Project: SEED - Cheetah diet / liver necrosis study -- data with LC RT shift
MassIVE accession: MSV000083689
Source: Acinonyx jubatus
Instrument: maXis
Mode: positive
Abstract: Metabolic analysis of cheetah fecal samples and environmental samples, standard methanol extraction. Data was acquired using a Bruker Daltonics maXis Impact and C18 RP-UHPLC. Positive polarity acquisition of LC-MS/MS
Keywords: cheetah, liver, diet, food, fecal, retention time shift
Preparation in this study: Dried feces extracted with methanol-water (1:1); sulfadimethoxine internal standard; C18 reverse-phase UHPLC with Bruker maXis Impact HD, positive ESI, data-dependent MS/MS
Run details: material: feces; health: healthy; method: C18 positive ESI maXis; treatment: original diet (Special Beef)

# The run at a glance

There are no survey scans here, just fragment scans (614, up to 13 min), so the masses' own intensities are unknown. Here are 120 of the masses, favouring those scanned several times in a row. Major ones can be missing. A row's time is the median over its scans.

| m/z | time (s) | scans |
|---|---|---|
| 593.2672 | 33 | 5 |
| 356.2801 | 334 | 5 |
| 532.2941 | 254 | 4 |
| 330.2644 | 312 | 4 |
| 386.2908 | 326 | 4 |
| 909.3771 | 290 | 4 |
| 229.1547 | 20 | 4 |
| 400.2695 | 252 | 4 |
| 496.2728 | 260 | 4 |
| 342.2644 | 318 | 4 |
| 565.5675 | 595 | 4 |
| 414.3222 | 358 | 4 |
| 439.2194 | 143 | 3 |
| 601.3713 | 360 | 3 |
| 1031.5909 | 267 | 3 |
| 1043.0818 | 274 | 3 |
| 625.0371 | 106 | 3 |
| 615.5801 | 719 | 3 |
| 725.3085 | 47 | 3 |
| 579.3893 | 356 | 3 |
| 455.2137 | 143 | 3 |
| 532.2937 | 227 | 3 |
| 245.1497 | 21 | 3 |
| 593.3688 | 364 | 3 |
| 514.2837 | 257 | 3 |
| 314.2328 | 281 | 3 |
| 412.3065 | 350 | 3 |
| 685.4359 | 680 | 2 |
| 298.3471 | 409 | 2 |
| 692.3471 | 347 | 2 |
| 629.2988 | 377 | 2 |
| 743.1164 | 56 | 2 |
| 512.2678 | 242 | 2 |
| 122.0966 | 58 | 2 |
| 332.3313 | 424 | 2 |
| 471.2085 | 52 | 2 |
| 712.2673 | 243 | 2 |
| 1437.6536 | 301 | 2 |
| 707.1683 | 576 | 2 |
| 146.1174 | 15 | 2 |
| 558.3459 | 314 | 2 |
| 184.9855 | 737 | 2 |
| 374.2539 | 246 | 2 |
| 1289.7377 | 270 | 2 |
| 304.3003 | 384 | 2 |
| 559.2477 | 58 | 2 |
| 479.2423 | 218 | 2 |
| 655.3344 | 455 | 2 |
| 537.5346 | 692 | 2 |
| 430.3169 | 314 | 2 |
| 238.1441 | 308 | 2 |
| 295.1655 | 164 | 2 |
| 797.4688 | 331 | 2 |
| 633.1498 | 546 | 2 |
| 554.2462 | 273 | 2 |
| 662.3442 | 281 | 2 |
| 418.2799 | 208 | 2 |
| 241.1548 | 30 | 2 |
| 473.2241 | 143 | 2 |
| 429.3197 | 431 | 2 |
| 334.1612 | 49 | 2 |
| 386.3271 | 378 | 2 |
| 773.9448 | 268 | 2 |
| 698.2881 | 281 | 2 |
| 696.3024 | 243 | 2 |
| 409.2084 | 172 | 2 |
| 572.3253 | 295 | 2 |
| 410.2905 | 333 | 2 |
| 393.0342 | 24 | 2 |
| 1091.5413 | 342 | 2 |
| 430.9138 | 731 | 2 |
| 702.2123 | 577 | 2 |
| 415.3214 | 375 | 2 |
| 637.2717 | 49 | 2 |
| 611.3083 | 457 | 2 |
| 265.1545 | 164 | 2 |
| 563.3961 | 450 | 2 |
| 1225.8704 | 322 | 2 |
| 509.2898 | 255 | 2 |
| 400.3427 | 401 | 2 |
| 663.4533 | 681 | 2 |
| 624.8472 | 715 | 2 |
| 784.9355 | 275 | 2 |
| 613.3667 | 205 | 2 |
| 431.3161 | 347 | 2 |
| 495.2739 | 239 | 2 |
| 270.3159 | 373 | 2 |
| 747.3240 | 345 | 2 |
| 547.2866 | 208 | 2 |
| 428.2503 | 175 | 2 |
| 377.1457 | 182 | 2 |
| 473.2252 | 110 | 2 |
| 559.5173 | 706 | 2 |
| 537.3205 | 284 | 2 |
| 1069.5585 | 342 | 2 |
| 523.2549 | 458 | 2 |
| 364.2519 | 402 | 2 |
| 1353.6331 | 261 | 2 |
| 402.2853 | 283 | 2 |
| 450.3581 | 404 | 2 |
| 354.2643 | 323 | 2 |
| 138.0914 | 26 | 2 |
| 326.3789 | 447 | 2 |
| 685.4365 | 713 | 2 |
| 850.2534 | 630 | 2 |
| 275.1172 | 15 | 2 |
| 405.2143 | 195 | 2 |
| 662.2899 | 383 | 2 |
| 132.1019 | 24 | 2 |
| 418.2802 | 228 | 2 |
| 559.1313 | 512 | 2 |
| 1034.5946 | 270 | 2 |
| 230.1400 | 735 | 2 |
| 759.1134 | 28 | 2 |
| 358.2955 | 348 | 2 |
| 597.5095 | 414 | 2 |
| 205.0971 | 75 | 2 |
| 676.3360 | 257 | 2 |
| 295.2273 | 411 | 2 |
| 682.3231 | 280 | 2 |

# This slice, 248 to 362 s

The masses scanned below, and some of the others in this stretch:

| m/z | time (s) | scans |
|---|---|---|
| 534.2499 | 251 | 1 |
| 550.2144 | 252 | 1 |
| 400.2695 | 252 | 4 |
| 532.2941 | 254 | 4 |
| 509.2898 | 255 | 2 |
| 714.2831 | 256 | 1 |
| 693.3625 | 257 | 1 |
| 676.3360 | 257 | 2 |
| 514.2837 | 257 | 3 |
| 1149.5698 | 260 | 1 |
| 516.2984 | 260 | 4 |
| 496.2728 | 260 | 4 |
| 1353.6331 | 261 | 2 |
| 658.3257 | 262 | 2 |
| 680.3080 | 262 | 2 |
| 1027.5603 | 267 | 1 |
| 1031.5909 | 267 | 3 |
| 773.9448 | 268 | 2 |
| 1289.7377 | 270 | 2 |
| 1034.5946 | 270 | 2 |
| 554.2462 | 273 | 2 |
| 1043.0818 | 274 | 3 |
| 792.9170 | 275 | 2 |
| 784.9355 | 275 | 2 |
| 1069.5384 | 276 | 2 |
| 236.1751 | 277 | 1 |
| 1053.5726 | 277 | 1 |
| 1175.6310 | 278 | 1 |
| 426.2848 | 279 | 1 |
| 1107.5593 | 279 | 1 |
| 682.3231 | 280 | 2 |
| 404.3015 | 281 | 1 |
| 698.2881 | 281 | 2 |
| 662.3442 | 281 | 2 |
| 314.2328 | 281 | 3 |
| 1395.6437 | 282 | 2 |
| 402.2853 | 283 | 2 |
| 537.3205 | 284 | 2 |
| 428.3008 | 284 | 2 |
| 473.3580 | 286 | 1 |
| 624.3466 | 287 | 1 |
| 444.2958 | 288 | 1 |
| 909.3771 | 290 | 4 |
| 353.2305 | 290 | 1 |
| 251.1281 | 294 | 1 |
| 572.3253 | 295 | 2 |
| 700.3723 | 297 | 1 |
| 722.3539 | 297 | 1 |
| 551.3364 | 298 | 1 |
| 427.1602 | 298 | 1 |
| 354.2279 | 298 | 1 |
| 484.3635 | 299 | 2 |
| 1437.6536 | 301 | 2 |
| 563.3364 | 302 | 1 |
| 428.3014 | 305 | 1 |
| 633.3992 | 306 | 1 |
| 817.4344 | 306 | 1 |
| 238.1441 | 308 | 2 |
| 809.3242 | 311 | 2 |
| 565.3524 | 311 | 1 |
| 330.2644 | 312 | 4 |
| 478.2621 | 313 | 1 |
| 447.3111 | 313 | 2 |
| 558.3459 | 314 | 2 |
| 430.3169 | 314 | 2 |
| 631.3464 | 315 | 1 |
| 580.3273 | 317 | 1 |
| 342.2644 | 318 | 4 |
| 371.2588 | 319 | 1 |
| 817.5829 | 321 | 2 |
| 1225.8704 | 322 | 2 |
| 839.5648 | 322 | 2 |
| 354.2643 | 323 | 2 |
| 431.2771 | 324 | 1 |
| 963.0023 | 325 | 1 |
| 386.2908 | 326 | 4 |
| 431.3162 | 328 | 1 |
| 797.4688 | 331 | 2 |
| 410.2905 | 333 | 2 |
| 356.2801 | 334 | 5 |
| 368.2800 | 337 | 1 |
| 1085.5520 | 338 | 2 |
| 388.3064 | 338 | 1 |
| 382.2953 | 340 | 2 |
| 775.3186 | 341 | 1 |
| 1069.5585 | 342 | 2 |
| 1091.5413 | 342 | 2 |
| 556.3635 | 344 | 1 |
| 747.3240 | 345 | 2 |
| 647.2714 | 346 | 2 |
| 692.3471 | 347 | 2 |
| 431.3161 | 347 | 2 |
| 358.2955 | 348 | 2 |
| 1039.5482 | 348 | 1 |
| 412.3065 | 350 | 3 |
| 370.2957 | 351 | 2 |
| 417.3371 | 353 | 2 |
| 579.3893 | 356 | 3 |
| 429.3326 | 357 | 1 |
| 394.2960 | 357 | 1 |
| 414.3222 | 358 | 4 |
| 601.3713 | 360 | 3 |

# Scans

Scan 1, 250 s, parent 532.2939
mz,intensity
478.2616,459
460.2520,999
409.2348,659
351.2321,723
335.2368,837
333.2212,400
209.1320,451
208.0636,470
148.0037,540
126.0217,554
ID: Losses from the precursor: 3 H2O to 478.2616. Fragment formulas: 460.2520 C26H38NO4S+, 351.2321 C24H31O2+, 335.2368 C24H31O+. Ion C26H46NO8S+, likely [M+H]+ of C26H45NO8S; structure open. Class: Steroids and steroid derivatives.
Ranked candidates for C26H45NO8S [M+H]+:
CC(CCC(=O)NCCS(=O)(=O)O)C1CCC2C3C(O)CC4C(O)C(O)CCC4(C)C3CC(O)C12C (9%)
CC(CCC(=O)NCCS(=O)(=O)O)C1CCC2(O)C3C(O)CC4CC(O)CC(O)C4(C)C3CCC12C (6%)
CC(CCC(=O)NCCS(=O)(=O)O)C1CCC2C3C(O)C(O)C4CC(O)CCC4(C)C3CC(O)C12C (in silico) (4%)
not listed (81%)

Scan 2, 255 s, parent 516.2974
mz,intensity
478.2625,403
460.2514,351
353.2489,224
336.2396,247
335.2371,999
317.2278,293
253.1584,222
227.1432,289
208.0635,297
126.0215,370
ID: Peaks explained: 335.2371 C24H31O+, 253.1584 C18H21O+, 227.1432 C16H19O+, 208.0635 C7H14NO4S+, 126.0215 C2H8NO3S+. Likely Taurocholic acid, CC(CCC(=O)NCCS(=O)(=O)O)C1CCC2C3C(O)CC4CC(O)CCC4(C)C3CC(O)C12C or a close isomer (C26H45NO7S, [M+H]+). Class: Steroids and steroid derivatives.
Ranked candidates for C26H45NO7S [M+H]+:
Taurocholic acid, CC(CCC(=O)NCCS(=O)(=O)O)C1CCC2C3C(O)CC4CC(O)CCC4(C)C3CC(O)C12C (6%)
CC(CCC(=O)NCCS(=O)(=O)O)C1CCC2C3(O)CCC4CC(O)CCC4(C)C3CC(O)C12C (6%)
CC(CCC(=O)O)C1CCC2C3C(O)CC4CC(O)CC(S(=O)(=O)CCN)C4(C)C3CC(O)C12C (6%)
not listed (82%)

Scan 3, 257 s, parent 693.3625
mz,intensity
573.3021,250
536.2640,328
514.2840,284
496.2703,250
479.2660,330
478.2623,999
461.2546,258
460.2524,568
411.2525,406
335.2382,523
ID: Fragments: 573.3021 C27H45N2O11+, 514.2840 C26H44NO7S+, 411.2525 C18H39N2O6S+, 335.2382 C24H31O+. Best ion formula, uncertain: C32H57N2O12S+.

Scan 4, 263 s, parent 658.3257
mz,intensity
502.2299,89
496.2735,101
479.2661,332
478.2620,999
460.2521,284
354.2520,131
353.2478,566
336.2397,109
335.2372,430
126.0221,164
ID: Losses from the precursor: C6H10O5 to 496.2735, C6H12O6 to 478.2620. Ion C32H52NO11S+, likely [M+H]+ of C32H51NO11S; structure open. Class: Steroids and steroid derivatives.
Ranked candidates for C32H51NO11S [M+H]+:
CC(CCC(=O)NCCS(=O)(=O)O)C1CCC2C3C(OC4OC(CO)C(O)C(O)C4O)CC4=CC(=O)CCC4(C)C3CCC12C (in silico) (15%)
not listed (85%)

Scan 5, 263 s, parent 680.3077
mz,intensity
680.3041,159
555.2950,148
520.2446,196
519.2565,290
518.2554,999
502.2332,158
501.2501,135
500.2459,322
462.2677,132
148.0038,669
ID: Elutes with scan 4, and the two masses fit one molecule, C32H51NO11S, as [M+H]+ there and [M+Na]+ here. So this ion is probably C32H51NNaO11S+.

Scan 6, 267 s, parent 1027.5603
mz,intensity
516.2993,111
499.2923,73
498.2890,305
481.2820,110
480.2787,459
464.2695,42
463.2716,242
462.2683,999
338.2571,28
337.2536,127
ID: Peaks explained: 516.2993 C26H46NO7S+, 498.2890 C26H44NO6S+, 480.2787 C26H42NO5S+, 462.2683 C26H40NO4S+, 337.2536 C24H33O+. Best ion formula, uncertain: C52H87N2O14S2+. Class: Steroids and steroid derivatives.

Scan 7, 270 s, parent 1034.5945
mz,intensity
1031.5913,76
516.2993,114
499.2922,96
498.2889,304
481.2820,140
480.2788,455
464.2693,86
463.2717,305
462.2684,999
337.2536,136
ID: Ion C46H92N5O16S2+, likely [2M+NH4]+ of C23H44N2O8S; structure open. This ion alone may not settle the call.

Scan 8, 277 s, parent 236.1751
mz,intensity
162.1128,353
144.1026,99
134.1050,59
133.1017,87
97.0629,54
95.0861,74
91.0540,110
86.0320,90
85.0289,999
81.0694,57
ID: Low-mass fragments fit 162.1128 C7H16NO3+, 133.1017 C10H13+, 95.0861 C7H11+, 91.0540 C7H7+, 81.0694 C6H9+.

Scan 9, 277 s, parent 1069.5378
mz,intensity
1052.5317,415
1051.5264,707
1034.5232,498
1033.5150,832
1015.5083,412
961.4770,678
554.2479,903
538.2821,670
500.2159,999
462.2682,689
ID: Losses from the precursor: H2O to 1051.5264, 2 H2O to 1033.5150, 3 H2O to 1015.5083.

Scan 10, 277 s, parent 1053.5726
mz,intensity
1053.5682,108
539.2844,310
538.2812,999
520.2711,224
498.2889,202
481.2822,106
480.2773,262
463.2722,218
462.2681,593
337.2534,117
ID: The ion is C52H90N2NaO14S2+. Much of the strong signal is not assigned to this ion.

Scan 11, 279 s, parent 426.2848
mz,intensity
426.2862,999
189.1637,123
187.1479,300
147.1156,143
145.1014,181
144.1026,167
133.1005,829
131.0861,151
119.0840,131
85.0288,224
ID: Peaks explained: 187.1479 C14H19+, 133.1005 C10H13+, 85.0288 C4H5O2+. Best ion formula, uncertain: C23H40NO6+.

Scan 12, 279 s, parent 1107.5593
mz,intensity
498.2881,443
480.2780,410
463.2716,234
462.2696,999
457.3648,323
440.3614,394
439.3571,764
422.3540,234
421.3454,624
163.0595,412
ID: Fragment formulas: 439.3571 C30H47O2+, 421.3454 C30H45O+, 163.0595 C6H11O5+. The ion is C53H87O24+.

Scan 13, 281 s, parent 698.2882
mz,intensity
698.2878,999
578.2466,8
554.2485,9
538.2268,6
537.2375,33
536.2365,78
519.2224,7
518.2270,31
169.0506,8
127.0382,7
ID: Losses from the precursor: C6H10O5 to 536.2365. Low-mass fragments fit 169.0506 C9H5N4+.

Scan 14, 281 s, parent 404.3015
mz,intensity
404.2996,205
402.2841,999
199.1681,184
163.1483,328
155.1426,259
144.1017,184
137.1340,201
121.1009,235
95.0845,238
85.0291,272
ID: Assigned product ions: 163.1483 C12H19+, 155.1426 C10H19O+, 85.0291 C4H5O2+. Best ion formula, uncertain: C21H42NO6+.

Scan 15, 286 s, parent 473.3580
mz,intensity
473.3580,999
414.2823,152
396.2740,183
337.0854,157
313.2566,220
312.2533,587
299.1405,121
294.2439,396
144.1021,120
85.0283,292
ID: Fragments: 396.2740 C22H38NO5+, 312.2533 C18H34NO3+, 144.1021 C7H14NO2+, 85.0283 C4H5O2+. Ion C25H49N2O6+, likely [M+H]+ of C25H48N2O6; structure open.
Ranked candidates for C25H48N2O6 [M+H]+:
C[N+](C)(C)CC(CC(=O)[O-])OC(=O)CCCCCCCCCCCCCCC(=O)NCCO (in silico) (16%)
not listed (84%)

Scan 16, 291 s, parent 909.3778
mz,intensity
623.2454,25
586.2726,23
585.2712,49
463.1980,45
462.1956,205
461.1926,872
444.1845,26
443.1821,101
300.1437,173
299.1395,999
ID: Fragments: 461.1926 C23H29N2O8+, 443.1821 C23H27N2O7+, 299.1395 C17H19N2O3+. Tentatively C=CC1=C(C)C(=Cc2[nH]c(Cc3[nH]c(C=C4NC(=O)C(C)=C4C=C)c(C)c3CCC(=O)OC3OC(CO)C(O)C(O)C3O)c(CCC(=O)OC3OC(CO)C(O)C(O)C3O)c2C)NC1=O or a related isomer (C45H56N4O16, [M+H]+). Class: Tetrapyrroles and derivatives.

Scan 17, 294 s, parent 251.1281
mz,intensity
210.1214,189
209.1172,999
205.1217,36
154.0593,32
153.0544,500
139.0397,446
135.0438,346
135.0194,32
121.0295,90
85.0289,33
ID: Losses from the precursor: C2H2O to 209.1172. Fragment formulas: 209.1172 C12H17O3+, 153.0544 C8H9O3+, 139.0397 C7H7O3+, 135.0438 C8H7O2+. Ion C14H19O4+, likely [M+H]+ of C14H18O4; structure open.

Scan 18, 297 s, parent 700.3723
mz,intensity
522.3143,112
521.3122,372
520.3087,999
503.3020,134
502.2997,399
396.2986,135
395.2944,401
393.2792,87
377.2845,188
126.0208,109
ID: Candidate ion formulas, none certain: C42H49F3N3O3+ 0.83. Top candidate: [M+H]+ of C42H48F3N3O3.

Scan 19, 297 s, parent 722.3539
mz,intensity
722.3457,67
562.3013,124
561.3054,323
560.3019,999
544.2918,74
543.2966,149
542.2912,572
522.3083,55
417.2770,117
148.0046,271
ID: Losses from the precursor: C6H10O5 to 560.3019, C6H12O6 to 542.2912.

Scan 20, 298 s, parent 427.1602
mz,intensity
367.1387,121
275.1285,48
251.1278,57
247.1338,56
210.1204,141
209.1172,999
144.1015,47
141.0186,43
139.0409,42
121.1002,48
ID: Losses from the precursor: C2H4O2 to 367.1387. Best ion formula, uncertain: C20H27O10+. This scan alone may not settle the call.

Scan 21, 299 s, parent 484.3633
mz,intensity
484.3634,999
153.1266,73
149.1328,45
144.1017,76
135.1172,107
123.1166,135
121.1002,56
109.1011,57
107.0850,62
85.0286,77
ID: Assigned ions: 135.1172 C10H15+, 123.1166 C9H15+. CAR 20:2;O2, C27H49NO6, [M+H]+; acylcarnitine by its class-specific fragments. Only the carbons, unsaturation and extra oxygens of the chain are known.

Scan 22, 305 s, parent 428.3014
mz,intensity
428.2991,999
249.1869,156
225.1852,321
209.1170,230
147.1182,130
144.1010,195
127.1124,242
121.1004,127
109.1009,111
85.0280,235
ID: Peaks explained: 225.1852 C14H25O2+, 209.1170 C12H17O3+, 144.1010 C7H14NO2+, 127.1124 C8H15O+, 121.1004 C9H13+, 85.0280 C4H5O2+. Fragments are those of a acylcarnitine. Mass fits CAR 16:2;O2, C23H41NO6, as [M+H]+.

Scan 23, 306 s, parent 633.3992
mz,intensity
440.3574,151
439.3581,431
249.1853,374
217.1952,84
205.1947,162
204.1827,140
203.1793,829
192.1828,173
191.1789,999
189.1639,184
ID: Assigned product ions: 203.1793 C15H23+, 191.1789 C14H23+. Likely Calenduloside E, CC1(C)CCC2(C(=O)O)CCC3(C)C(=CCC4C5(C)CCC(OC6OC(C(=O)O)C(O)C(O)C6O)C(C)(C)C5CCC43C)C2C1 or a close isomer (C36H56O9, [M+H]+). Class: Prenol lipids.

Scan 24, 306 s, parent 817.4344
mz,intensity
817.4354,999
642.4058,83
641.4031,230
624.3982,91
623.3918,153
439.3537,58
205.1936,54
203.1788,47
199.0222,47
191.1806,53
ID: Losses from the precursor: C6H8O6 to 641.4031. Assigned product ions: 623.3918 C36H56NaO7+, 439.3537 C28H48NaO2+. Likely Wedelin, CC1(C)CCC2(C(=O)OC3OC(CO)C(O)C(O)C3O)CCC3(C)C(=CCC4C5(C)CCC(OC6OC(C(=O)O)C(O)C(O)C6O)C(C)(C)C5CCC43C)C2C1 or a close isomer (C42H66O14, [M+Na]+). Class: Prenol lipids.
Ranked candidates for C42H66O14 [M+Na]+:
Wedelin, CC1(C)CCC2(C(=O)OC3OC(CO)C(O)C(O)C3O)CCC3(C)C(=CCC4C5(C)CCC(OC6OC(C(=O)O)C(O)C(O)C6O)C(C)(C)C5CCC43C)C2C1 (21%)
CC1CCC2(C(=O)OC3OC(CO)C(O)C(O)C3O)CCC3(C)C(=CCC4C5(C)CCC(OC6OC(C(=O)O)C(O)C(O)C6O)C(C)(C)C5CCC43C)C2C1C (7%)
CC1(C(=O)OC2OC(CO)C(O)C(O)C2O)CCC2(C)CCC3(C)C(=CCC4C5(C)CCC(OC6OC(C(=O)O)C(O)C(O)C6O)C(C)(C)C5CCC43C)C2C1 (3%)
not listed (69%)

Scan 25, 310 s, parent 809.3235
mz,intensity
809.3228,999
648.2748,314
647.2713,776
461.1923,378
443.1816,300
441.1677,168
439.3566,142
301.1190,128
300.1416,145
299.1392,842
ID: Losses from the precursor: C6H10O5 to 647.2713. Fragment formulas: 461.1923 C23H29N2O8+, 299.1392 C17H19N2O3+. Best ion formula, uncertain: C40H49N4O14+.

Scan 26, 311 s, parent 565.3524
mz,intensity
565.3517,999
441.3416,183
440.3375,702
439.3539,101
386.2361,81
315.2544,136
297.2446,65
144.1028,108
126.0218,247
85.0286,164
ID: Assigned product ions: 440.3375 C25H46NO5+, 126.0218 C2H8NO3S+, 85.0286 C4H5O2+. Ion C27H53N2O8S+, likely [M+H]+ of C27H52N2O8S; structure open. Class: Fatty Acyls.
Ranked candidates for C27H52N2O8S [M+H]+:
C[N+](C)(C)CC(CC(=O)[O-])OC(=O)CCCCCCCCCCCCCCCCC(=O)NCCS(=O)(=O)O (in silico) (22%)
not listed (78%)

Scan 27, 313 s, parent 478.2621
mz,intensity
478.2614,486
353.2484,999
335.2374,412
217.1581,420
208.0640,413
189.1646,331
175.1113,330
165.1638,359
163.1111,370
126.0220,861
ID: Fragment formulas: 353.2484 C24H33O2+, 335.2374 C24H31O+, 217.1581 C15H21O+, 208.0640 C7H14NO4S+, 163.1111 C11H15O+, 126.0220 C2H8NO3S+. Ion C26H40NO5S+, likely [M+H]+ of C26H39NO5S; structure open. Class: Steroids and steroid derivatives.
Ranked candidates:
CC(CCC(=O)NCCS(=O)(=O)O)C1CCC2C3C=CC4=CC(=O)CCC4(C)C3CCC12C as [M+H]+ (in silico) (17%)
CC(CCC(=O)NCCS(=O)(=O)O)C1CCC2C3C(O)CC4=CC(=O)CCC4(C)C3CCC12C as [M+H-H2O]+ (6%)
not listed (77%)

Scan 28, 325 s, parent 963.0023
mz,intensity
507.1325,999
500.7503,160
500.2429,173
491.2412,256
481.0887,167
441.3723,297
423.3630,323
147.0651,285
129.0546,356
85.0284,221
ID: Low-mass fragments fit 147.0651 C6H11O4+, 129.0546 C6H9O3+, 85.0284 C4H5O2+.

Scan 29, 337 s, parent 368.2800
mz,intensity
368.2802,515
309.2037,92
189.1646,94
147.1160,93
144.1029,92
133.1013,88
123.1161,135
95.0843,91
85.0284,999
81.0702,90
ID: Peaks explained: 189.1646 C14H21+, 123.1161 C9H15+, 85.0284 C4H5O2+. The ion is C21H38NO4+. Class: Fatty Acyls.

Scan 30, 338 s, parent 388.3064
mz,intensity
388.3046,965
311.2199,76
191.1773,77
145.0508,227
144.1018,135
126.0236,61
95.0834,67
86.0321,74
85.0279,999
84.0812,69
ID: Peaks explained: 144.1018 C7H14NO2+, 85.0279 C4H5O2+, 84.0812 C5H10N+. Level 3: CAR 14:0;O | C21H41NO5 | [M+H]+. The places of the oxygens and of any double bond are not determined.

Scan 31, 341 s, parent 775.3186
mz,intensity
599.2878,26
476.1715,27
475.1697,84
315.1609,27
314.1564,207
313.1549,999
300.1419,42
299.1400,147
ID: Fragment formulas: 313.1549 C18H21N2O3+, 299.1400 C17H19N2O3+. Ion C40H47N4O12+, likely [M+H]+ of C40H46N4O12; structure open. Class: Tetrapyrroles and derivatives.

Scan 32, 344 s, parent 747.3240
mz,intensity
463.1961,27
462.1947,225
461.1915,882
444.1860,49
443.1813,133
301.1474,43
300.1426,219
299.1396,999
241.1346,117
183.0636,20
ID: Assigned ions: 461.1915 C23H29N2O8+, 443.1813 C23H27N2O7+, 299.1396 C17H19N2O3+. Tentatively C=CC1=C(C)C(=Cc2[nH]c(Cc3[nH]c(C=C4NC(=O)C(C)=C4C=C)c(C)c3CCC(=O)OCC3OC(O)C(O)C(O)C3O)c(CCC(=O)O)c2C)NC1=O or a related isomer (C39H46N4O11, [M+H]+).
Ranked candidates for C39H46N4O11 [M+H]+:
C=CC1=C(C)C(=Cc2[nH]c(Cc3[nH]c(C=C4NC(=O)C(C)=C4C=C)c(C)c3CCC(=O)OCC3OC(O)C(O)C(O)C3O)c(CCC(=O)O)c2C)NC1=O (8%)
C=CC1=C(C)C(=Cc2[nH]c(Cc3[nH]c(C=C4NC(=O)C(C)=C4C=C)c(C)c3CCC(=O)O)c(CCC(=O)OC3OC(CO)C(O)C(O)C3O)c2C)NC1=O (8%)
C=CC1=C(C)C(=Cc2[nH]c(Cc3[nH]c(C=C4NC(=O)C(C)=C4C=C)c(C)c3CCC(=O)O)c(CCC(=O)OC3C(O)OC(CO)C(O)C3O)c2C)NC1=O (in silico) (3%)
not listed (81%)

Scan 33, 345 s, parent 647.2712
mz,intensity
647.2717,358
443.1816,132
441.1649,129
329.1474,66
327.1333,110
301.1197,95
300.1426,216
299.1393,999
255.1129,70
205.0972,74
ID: No confident match or formula.

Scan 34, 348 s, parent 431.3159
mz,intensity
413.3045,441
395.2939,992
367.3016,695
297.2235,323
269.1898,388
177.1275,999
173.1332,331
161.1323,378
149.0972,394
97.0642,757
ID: Fragments: 413.3045 C27H41O3+, 395.2939 C27H39O2+, 177.1275 C12H17O+, 97.0642 C6H9O+. Level 2: C27H42O4 | [M+H]+ | CC(CCCC(C)C1CCC2C3C(O)CC4=CC(=O)CCC4(C)C3CCC12C)C(=O)O Could also be CC(CCCC(C)C1CCC2C3C(O)C=C4CC(=O)CCC4(C)C3CCC12C)C(=O)O. Compound class: Steroids and steroid derivatives.

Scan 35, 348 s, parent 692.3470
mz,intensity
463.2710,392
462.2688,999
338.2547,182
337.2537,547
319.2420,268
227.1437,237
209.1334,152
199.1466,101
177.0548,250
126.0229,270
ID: Fragments: 337.2537 C24H33O+, 319.2420 C24H31+, 177.0548 C10H9O3+, 126.0229 C2H8NO3S+. Ion C36H54NO10S+, likely [M+H]+ of C36H53NO10S; structure open. Class: Steroids and steroid derivatives.
Ranked candidates for C36H53NO10S [M+H]+:
COc1cc(C=CC(=O)OC2CCC3(C)C(C2)CC(O)C2C3CC(O)C3(C)C(C(C)CCC(=O)NCCS(=O)(=O)O)CCC23)ccc1O (in silico) (17%)
not listed (83%)

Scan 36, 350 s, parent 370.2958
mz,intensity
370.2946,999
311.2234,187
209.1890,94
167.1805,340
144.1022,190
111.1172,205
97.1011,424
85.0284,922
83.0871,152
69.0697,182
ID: Fragments are those of a acylcarnitine. Mass fits CAR 14:1, C21H39NO4, as [M+H]+.

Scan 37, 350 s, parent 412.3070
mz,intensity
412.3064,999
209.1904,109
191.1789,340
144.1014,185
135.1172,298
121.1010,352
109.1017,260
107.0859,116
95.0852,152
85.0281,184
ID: Peaks explained: 191.1789 C14H23+, 121.1010 C9H13+. Lipid: CAR 16:2;O (C23H41NO5, [M+H]+). Only the carbons, unsaturation and extra oxygens of the chain are known.

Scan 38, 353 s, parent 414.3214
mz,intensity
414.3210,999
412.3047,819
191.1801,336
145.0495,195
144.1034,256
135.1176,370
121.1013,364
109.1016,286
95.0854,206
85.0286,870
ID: acylcarnitine; CAR 16:1;O; C23H43NO5; [M+H]+. The places of the oxygens and of any double bond are not determined.

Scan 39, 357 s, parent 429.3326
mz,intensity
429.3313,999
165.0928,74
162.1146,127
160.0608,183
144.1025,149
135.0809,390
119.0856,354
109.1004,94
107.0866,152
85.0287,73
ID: Peaks explained: 160.0608 C6H10NO4+, 144.1025 C7H14NO2+, 135.0809 C9H11O+, 119.0856 C9H11+, 109.1004 C8H13+, 85.0287 C4H5O2+. Ion C23H45N2O5+, likely [M+H]+ of C23H44N2O5; structure open.
Ranked candidates for C23H44N2O5 [M+H]+:
CCCCCCCCCCCCCC(=O)NCC(=O)OC(CC(=O)[O-])C[N+](C)(C)C (in silico) (22%)
not listed (78%)

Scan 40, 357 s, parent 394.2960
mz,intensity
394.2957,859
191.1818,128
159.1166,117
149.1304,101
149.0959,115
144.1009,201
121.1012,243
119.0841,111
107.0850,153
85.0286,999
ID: Best ion formula, uncertain: C23H40NO4+. This ion alone may not settle the call.

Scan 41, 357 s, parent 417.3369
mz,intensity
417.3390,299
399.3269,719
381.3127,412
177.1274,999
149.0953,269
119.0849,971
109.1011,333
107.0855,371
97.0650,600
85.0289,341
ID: Losses from the precursor: H2O to 399.3269. Peaks explained: 399.3269 C27H43O2+, 177.1274 C12H17O+, 119.0849 C9H11+, 97.0650 C6H9O+. Ion C27H45O3+, likely [M+H]+ of C27H44O3; structure open. Class: Steroids and steroid derivatives.
Ranked candidates for C27H44O3 [M+H]+:
7alpha,26-dihydroxycholest-4-en-3-one, CC(CO)CCCC(C)C1CCC2C3C(O)CC4=CC(=O)CCC4(C)C3CCC12C (25%)
7alpha,25-dihydroxy-4-cholesten-3-one, CC(CCCC(C)(C)O)C1CCC2C3C(O)CC4=CC(=O)CCC4(C)C3CCC12C (5%)
CC12CCC(=O)C=C1CC(CCCCCCCO)C1C2CCC2(C)C1CCC2(C)O (4%)
7alpha,24-dihydroxycholest-4-en-3-one, CC(C)C(O)CCC(C)C1CCC2C3C(O)CC4=CC(=O)CCC4(C)C3CCC12C (3%)
not listed (63%)

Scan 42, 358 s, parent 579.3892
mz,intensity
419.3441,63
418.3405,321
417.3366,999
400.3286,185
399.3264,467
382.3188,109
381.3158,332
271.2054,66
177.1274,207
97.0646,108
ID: Fragment formulas: 417.3366 C27H45O3+, 399.3264 C27H43O2+, 381.3158 C27H41O+. Ion C33H55O8+, likely [M+H]+ of C33H54O8; structure open. Class: Steroids and steroid derivatives.

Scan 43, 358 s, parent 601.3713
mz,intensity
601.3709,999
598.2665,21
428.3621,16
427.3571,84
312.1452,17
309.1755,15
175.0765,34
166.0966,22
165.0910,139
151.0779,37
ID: Elutes with scan 42, and the two masses fit one molecule, C33H54O8, as [M+H]+ there and [M+Na]+ here. So this ion is probably C33H54NaO8+.

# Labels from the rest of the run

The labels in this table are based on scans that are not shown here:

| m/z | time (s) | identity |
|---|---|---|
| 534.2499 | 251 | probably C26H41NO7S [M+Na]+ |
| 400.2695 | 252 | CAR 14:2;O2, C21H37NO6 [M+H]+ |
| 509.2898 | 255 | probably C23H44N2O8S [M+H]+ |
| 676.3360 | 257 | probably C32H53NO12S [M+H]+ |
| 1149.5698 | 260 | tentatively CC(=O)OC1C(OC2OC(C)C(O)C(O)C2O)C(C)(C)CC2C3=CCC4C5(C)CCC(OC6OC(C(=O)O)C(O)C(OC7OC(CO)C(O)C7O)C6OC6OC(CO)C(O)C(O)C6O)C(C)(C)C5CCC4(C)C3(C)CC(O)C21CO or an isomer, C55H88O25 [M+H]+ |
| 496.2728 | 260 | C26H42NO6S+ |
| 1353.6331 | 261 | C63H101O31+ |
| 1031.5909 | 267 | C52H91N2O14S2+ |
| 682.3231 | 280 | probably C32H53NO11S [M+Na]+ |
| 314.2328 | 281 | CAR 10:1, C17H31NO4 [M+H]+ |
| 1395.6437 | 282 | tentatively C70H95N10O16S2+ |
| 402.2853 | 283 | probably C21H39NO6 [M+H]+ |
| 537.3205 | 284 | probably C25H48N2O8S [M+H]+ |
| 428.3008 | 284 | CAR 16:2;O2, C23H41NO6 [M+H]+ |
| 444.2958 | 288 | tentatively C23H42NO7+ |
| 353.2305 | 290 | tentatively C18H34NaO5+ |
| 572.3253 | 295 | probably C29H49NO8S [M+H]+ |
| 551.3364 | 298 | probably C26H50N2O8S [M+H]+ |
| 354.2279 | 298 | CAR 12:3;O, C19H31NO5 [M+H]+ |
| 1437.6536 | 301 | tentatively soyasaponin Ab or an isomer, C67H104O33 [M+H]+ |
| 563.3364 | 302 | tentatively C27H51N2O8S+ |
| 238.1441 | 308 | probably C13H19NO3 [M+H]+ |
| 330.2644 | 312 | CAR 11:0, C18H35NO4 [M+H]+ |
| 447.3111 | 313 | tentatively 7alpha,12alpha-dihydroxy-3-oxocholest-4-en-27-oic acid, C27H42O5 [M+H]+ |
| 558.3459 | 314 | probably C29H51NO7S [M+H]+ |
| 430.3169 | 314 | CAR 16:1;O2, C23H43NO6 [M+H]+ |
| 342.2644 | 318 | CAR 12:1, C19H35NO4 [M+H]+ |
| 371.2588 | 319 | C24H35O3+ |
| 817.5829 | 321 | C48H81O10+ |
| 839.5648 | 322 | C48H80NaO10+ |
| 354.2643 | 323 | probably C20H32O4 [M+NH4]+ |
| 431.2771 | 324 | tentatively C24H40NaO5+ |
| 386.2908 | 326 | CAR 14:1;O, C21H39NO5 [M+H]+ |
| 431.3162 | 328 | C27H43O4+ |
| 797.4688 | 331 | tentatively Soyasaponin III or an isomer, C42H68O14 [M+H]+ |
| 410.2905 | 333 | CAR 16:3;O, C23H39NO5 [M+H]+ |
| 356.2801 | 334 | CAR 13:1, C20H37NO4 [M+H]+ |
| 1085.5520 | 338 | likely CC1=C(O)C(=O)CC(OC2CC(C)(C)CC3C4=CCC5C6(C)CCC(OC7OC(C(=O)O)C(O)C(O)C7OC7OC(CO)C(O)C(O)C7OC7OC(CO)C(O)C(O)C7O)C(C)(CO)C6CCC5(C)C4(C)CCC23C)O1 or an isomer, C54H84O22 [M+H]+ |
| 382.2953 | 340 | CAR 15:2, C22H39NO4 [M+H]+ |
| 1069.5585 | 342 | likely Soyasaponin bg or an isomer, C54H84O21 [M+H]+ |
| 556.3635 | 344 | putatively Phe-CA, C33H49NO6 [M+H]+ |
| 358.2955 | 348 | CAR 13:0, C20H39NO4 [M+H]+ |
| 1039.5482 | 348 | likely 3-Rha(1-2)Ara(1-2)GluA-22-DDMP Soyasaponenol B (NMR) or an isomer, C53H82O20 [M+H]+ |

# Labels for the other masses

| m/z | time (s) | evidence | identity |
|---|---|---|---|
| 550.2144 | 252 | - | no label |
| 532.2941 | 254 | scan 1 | probably C26H45NO8S [M+H]+ |
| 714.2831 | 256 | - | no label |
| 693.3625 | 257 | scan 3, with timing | probably [M+NH4]+ of the molecule that gives 676.3360 (C32H53NO12S) |
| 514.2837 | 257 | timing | probably [M+H-H2O]+ of the molecule that gives 532.2941 (C26H45NO8S) |
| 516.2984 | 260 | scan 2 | likely Taurocholic acid or an isomer, C26H45NO7S [M+H]+ |
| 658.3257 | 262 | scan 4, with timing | probably [M+H-H2O]+ of the molecule that gives 676.3360 (C32H53NO12S) |
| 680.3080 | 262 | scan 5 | tentatively C32H51NNaO11S+ |
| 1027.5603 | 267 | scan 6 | tentatively C52H87N2O14S2+ |
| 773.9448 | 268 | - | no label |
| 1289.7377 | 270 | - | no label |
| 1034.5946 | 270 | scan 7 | probably C23H44N2O8S [2M+NH4]+ |
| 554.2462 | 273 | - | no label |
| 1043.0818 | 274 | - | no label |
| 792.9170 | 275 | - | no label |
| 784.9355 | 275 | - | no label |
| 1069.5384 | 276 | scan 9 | no label |
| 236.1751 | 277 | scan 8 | no label |
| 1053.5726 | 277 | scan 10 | probably C52H90N2NaO14S2+ (the spectrum may be mixed) |
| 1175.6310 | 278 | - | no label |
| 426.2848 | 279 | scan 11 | tentatively C23H40NO6+ |
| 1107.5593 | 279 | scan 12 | probably C53H87O24+ |
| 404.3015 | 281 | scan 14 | tentatively C21H42NO6+ |
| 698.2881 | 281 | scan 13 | no label |
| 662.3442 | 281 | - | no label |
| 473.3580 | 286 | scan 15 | probably C25H48N2O6 [M+H]+ |
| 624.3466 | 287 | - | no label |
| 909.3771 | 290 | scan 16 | tentatively C=CC1=C(C)C(=Cc2[nH]c(Cc3[nH]c(C=C4NC(=O)C(C)=C4C=C)c(C)c3CCC(=O)OC3OC(CO)C(O)C(O)C3O)c(CCC(=O)OC3OC(CO)C(O)C(O)C3O)c2C)NC1=O or an isomer, C45H56N4O16 [M+H]+ |
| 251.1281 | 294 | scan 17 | probably C14H18O4 [M+H]+ |
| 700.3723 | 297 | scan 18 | no label |
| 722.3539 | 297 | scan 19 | no label |
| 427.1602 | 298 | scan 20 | tentatively C20H27O10+ |
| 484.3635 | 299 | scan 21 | CAR 20:2;O2, C27H49NO6 [M+H]+ |
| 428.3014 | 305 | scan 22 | CAR 16:2;O2, C23H41NO6 [M+H]+ |
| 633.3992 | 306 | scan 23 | likely Calenduloside E or an isomer, C36H56O9 [M+H]+ |
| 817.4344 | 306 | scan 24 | likely Wedelin or an isomer, C42H66O14 [M+Na]+ |
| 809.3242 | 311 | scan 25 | tentatively C40H49N4O14+ |
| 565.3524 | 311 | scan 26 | probably C27H52N2O8S [M+H]+ |
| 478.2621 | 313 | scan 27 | probably C26H39NO5S [M+H]+ |
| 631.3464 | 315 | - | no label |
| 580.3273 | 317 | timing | probably [M+Na]+ of the molecule that gives 558.3459 (C29H51NO7S) |
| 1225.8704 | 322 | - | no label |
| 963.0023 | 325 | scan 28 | no label |
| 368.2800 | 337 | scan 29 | C21H38NO4+ |
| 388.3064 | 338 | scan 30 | CAR 14:0;O, C21H41NO5 [M+H]+ |
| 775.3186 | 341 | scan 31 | probably C40H46N4O12 [M+H]+ |
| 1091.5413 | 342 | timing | probably [M+Na]+ of the molecule that gives 1069.5585 (likely Soyasaponin bg or an isomer) |
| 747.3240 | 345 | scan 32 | tentatively C=CC1=C(C)C(=Cc2[nH]c(Cc3[nH]c(C=C4NC(=O)C(C)=C4C=C)c(C)c3CCC(=O)OCC3OC(O)C(O)C(O)C3O)c(CCC(=O)O)c2C)NC1=O or an isomer, C39H46N4O11 [M+H]+ |
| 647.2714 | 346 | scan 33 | no label |
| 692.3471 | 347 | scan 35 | probably C36H53NO10S [M+H]+ |
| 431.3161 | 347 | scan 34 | putatively CC(CCCC(C)C1CCC2C3C(O)CC4=CC(=O)CCC4(C)C3CCC12C)C(=O)O or an isomer, C27H42O4 [M+H]+ |
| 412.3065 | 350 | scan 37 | CAR 16:2;O, C23H41NO5 [M+H]+ |
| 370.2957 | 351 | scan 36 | CAR 14:1, C21H39NO4 [M+H]+ |
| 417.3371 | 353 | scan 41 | probably C27H44O3 [M+H]+ |
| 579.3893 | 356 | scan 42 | probably C33H54O8 [M+H]+ |
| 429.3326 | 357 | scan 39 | probably C23H44N2O5 [M+H]+ |
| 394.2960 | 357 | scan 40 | tentatively C23H40NO4+ |
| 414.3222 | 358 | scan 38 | CAR 16:1;O, C23H43NO5 [M+H]+ |
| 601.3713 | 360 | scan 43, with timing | probably [M+Na]+ of the molecule that gives 579.3893 (C33H54O8) |

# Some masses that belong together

- At 254 s, 2 masses probably come from one molecule, C26H45NO8S: 532.2941 [M+H]+ and 514.2837 [M+H-H2O]+.
- At 257 s, 3 masses probably come from one molecule, C32H53NO12S: 676.3360 [M+H]+, 693.3625 [M+NH4]+ and 658.3257 [M+H-H2O]+.
- At 314 s, 2 masses probably come from one molecule, C29H51NO7S: 558.3459 [M+H]+ and 580.3273 [M+Na]+.
- At 342 s, 2 masses probably come from one molecule, likely Soyasaponin bg or an isomer (C54H84O21): 1069.5585 [M+H]+ and 1091.5413 [M+Na]+.
- At 356 s, 2 masses probably come from one molecule, C33H54O8: 579.3893 [M+H]+ and 601.3713 [M+Na]+.